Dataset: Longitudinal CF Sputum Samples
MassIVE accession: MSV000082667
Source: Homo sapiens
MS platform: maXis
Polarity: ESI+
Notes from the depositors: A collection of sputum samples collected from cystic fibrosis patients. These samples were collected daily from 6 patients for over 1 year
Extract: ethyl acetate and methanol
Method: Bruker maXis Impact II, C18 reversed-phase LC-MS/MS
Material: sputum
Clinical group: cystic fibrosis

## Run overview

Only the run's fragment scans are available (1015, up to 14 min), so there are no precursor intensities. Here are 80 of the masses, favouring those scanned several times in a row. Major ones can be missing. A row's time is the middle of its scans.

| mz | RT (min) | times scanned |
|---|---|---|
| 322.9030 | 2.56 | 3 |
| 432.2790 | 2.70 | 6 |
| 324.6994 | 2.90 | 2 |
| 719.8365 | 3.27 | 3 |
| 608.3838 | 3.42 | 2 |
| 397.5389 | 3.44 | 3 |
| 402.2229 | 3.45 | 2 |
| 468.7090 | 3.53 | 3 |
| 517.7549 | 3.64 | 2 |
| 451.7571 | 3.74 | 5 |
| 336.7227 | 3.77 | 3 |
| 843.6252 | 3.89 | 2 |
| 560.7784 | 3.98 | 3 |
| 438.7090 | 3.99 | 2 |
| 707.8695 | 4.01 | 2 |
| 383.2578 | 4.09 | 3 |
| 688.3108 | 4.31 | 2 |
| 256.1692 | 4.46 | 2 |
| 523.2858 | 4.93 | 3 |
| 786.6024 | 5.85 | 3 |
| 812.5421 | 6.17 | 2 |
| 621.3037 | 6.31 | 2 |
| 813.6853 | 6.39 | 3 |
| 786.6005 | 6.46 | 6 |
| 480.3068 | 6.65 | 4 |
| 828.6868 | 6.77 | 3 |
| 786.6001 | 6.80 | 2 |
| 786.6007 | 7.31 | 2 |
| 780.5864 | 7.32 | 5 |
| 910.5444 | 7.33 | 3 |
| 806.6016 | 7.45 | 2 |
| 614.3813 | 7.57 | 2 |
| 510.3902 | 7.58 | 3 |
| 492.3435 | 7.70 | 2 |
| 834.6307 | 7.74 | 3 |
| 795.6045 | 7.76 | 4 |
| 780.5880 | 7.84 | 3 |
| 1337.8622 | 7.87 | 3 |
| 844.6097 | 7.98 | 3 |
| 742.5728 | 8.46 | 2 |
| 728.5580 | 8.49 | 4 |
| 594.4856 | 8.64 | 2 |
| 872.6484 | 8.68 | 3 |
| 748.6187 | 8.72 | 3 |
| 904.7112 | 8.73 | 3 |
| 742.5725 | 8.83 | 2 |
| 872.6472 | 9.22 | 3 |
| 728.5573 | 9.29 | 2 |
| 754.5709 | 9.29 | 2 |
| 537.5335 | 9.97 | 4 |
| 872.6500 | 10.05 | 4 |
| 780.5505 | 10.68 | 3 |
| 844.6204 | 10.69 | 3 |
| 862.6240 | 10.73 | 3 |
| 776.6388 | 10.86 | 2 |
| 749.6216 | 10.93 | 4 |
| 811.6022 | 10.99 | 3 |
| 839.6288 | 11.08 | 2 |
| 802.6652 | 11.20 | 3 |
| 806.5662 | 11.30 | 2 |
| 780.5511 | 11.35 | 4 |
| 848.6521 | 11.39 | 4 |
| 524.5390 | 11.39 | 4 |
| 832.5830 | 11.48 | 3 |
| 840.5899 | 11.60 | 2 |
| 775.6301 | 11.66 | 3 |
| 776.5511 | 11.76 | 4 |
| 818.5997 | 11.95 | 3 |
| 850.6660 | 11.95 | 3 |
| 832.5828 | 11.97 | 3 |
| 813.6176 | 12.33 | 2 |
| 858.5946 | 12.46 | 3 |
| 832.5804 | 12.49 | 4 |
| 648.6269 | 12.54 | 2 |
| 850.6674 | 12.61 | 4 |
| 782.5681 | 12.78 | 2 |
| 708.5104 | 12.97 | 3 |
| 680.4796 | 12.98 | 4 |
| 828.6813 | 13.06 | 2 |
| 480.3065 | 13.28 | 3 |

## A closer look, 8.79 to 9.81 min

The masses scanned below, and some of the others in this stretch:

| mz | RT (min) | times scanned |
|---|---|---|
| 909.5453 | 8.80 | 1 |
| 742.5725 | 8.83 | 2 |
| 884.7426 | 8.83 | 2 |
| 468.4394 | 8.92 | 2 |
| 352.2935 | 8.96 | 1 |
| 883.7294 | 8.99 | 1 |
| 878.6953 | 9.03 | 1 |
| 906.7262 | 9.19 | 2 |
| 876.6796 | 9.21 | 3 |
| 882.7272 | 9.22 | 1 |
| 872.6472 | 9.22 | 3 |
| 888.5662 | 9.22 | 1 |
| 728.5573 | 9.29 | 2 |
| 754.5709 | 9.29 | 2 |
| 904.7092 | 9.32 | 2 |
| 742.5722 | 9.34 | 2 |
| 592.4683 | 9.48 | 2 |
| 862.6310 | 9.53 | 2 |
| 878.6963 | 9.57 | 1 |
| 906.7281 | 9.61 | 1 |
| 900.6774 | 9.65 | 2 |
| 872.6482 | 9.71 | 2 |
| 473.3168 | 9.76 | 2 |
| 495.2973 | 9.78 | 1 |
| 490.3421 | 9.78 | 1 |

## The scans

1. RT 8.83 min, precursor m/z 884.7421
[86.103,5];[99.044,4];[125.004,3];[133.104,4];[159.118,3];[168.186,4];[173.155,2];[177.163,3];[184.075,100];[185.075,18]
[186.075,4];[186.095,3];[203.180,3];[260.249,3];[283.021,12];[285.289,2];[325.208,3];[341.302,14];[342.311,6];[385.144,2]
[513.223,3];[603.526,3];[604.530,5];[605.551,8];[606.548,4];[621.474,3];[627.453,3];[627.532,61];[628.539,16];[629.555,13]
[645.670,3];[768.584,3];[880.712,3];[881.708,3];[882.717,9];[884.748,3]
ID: Lipid: PC O-44:2 (C52H102NO7P, [M+H]+). Sum composition; the individual chains are not resolved.

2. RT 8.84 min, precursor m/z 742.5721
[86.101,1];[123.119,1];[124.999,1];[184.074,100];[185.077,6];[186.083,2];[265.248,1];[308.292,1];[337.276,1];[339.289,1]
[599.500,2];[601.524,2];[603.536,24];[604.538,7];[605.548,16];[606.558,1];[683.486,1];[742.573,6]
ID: Fragments: 605.548 C39H73O4+, 603.536 C39H71O4+. Lipid: PC O-34:3 (C42H80NO7P, [M+H]+). Sum composition; the individual chains are not resolved.

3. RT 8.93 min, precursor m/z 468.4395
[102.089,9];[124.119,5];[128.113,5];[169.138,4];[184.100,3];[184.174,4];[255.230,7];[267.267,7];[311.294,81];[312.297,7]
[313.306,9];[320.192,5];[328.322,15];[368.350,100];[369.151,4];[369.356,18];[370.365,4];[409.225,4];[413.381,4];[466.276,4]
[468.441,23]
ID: Fragment formulas: 368.350 C23H46NO2+, 328.322 C20H42NO2+, 311.294 C20H39O2+, 267.267 C18H35O+. Tentatively CCCCCCCCCCCCCCCCCC(=O)OCCN1C(C)(C)CC(O)CC1(C)C or a related isomer (C29H57NO3, [M+H]+). Confidence 0.61. Class: Fatty Acyls.

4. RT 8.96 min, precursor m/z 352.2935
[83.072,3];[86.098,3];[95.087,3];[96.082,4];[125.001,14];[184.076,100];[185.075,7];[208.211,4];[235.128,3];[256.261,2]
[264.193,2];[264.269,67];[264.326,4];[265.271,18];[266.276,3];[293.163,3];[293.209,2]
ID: Ranked ion formulas (unconfirmed): C20H38N3O2+, score 0.11.

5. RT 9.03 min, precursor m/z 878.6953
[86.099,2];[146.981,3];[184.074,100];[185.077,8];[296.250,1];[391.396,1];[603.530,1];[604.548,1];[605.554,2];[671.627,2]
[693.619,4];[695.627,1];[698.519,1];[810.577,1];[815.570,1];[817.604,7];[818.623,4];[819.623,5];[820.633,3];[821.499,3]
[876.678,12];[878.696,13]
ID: C52H97NO7P+; most likely C52H96NO7P as [M+H]+. No structure assigned. Confidence 0.85.

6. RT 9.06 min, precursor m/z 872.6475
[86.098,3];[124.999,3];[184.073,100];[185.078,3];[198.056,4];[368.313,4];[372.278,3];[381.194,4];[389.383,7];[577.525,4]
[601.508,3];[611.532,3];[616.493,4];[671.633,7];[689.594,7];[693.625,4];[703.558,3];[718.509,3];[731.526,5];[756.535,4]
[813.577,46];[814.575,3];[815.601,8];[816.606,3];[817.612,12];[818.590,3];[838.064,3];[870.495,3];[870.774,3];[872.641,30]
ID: Mass differences fit C3H9N to 813.577. Best ion formula, uncertain: C52H91NO7P+. Confidence 0.58.

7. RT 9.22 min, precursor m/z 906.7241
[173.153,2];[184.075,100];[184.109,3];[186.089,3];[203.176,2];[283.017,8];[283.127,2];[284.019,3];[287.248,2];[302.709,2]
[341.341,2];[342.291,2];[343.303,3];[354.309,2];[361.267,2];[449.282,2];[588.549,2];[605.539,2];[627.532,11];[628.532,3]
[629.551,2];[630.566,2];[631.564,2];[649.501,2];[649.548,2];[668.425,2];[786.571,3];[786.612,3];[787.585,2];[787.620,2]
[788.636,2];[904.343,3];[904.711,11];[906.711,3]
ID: Likely the lipid PC O-46:5 (C54H100NO7P, [M+H]+). Confidence 0.83.

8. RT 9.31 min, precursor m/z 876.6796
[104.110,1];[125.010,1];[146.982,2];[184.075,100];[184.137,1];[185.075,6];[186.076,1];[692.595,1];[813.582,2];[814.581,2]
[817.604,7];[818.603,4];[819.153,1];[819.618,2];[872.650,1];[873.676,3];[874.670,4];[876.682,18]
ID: C52H95NO7P+; most likely C52H94NO7P as [M+H]+. No structure assigned. Confidence 0.86.

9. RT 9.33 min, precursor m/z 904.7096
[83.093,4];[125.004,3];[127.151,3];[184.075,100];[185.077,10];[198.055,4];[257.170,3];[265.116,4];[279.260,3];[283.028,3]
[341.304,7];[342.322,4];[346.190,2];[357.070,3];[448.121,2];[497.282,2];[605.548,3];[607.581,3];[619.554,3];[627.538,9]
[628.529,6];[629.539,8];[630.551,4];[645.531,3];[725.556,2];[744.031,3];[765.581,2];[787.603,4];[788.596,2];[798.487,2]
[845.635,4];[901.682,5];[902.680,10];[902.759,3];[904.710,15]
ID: Tentatively the lipid PC O-46:6 (C54H98NO7P, [M+H]+). A better scan would help confirm this. Confidence 0.69.

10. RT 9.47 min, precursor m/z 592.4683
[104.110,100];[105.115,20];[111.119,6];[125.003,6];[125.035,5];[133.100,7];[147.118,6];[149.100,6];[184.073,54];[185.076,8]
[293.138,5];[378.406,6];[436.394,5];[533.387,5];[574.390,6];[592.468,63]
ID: The ion is C32H67NO6P+. A better scan would help confirm this. Some main peaks are unassigned, so the spectrum may be mixed.

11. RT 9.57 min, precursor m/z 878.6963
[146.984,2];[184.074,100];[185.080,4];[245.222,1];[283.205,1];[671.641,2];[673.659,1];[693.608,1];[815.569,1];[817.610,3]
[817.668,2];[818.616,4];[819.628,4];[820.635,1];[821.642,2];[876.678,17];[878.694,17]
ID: C52H97NO7P+; most likely C52H96NO7P as [M+H]+. No structure assigned. Confidence 0.86.

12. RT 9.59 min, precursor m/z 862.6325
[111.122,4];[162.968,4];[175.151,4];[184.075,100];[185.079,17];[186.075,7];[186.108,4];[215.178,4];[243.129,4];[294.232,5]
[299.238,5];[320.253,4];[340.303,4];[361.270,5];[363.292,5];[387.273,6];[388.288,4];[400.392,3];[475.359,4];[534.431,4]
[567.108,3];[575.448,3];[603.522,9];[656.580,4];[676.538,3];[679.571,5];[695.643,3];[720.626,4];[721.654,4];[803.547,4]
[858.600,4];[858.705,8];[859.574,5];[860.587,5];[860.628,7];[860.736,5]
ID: C50H89NO8P+; most likely C50H88NO8P as [M+H]+. No structure assigned. Confidence 0.75.

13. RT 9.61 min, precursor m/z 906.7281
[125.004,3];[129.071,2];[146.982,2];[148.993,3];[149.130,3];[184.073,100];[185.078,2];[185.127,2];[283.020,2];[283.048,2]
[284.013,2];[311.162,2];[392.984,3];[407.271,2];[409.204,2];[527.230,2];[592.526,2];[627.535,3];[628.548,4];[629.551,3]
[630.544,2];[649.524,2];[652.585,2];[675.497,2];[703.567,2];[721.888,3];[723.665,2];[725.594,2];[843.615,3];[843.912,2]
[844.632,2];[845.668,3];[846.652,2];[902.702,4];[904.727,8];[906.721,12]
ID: C54H101NO7P+; most likely C54H100NO7P as [M+H]+. No structure assigned. Confidence 0.87.

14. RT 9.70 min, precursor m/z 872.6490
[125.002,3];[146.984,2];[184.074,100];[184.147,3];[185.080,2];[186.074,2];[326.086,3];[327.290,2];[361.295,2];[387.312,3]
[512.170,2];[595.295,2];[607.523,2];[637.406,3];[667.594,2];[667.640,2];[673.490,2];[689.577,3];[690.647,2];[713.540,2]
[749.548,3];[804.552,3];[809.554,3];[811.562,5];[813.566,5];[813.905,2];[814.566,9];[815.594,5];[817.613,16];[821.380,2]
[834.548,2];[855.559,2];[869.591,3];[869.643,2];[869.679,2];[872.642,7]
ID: Tentatively the lipid PC O-44:8 (C52H90NO7P, [M+H]+). A better scan would help confirm this. Confidence 0.67.

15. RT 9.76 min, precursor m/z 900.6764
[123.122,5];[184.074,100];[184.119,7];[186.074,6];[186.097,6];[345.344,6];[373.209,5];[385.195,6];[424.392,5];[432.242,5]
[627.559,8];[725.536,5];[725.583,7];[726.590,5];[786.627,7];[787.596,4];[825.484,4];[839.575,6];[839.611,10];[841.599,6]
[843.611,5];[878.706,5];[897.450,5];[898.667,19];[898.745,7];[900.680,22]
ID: Best ion formula, uncertain: C54H95NO7P+. A better scan would help confirm this. Confidence 0.79.

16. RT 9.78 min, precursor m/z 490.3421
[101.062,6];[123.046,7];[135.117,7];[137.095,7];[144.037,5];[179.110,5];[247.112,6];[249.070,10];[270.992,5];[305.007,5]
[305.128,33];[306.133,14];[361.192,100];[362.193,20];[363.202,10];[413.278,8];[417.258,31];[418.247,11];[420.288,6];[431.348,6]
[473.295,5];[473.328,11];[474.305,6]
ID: Best ion formula, uncertain: C29H49NO3P+. A better scan would help confirm this. Confidence 0.77.
Possible structures for C29H45O3P [M+NH4]+ (probability): bis(2,4-ditert-butylphenyl) methyl phosphite, COP(Oc1ccc(C(C)(C)C)cc1C(C)(C)C)Oc1ccc(C(C)(C)C)cc1C(C)(C)C (0.29); CC(C)(C)c1ccc(OP(C)(=O)Oc2ccc(C(C)(C)C)cc2C(C)(C)C)c(C(C)(C)C)c1 (0.08); other (0.63)

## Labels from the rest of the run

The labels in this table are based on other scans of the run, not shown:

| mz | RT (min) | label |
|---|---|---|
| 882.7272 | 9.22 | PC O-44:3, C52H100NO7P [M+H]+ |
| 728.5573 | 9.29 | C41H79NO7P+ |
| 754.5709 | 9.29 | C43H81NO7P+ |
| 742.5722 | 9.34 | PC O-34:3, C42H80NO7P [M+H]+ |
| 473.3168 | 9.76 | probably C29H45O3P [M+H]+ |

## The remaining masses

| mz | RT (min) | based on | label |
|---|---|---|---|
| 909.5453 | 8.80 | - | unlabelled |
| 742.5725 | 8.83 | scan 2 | PC O-34:3, C42H80NO7P [M+H]+ |
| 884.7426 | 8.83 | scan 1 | PC O-44:2, C52H102NO7P [M+H]+ |
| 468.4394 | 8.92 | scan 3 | tentatively CCCCCCCCCCCCCCCCCC(=O)OCCN1C(C)(C)CC(O)CC1(C)C or an isomer, C29H57NO3 [M+H]+, usually a lab contaminant |
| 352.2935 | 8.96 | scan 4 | unlabelled |
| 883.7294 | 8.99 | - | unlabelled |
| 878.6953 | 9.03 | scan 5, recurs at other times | probably C52H96NO7P [M+H]+ (perhaps background, or a peak's tail) |
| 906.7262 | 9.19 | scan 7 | likely PC O-46:5, C54H100NO7P [M+H]+ |
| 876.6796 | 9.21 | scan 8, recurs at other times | probably C52H94NO7P [M+H]+ (perhaps background, or a peak's tail) |
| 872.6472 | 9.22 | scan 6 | tentatively C52H91NO7P+ |
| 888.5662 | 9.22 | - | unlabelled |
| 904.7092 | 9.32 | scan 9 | tentatively PC O-46:6, C54H98NO7P [M+H]+ |
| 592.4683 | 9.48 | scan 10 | probably C32H67NO6P+ (the spectrum may be mixed) |
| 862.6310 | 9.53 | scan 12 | probably C50H88NO8P [M+H]+ |
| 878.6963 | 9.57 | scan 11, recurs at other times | probably C52H96NO7P [M+H]+ (perhaps background, or a peak's tail) |
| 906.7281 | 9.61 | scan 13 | probably C54H100NO7P [M+H]+ |
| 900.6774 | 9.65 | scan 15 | tentatively C54H95NO7P+ |
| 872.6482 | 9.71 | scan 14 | tentatively PC O-44:8, C52H90NO7P [M+H]+ |
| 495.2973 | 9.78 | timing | probably [M+Na]+ of the molecule that gives 473.3168 (C29H45O3P) |
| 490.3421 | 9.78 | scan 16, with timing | probably [M+NH4]+ of the molecule that gives 473.3168 (C29H45O3P) |

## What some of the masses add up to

- At 9.76 min, 3 masses probably come from one molecule, C29H45O3P: 473.3168 [M+H]+, 495.2973 [M+Na]+ and 490.3421 [M+NH4]+.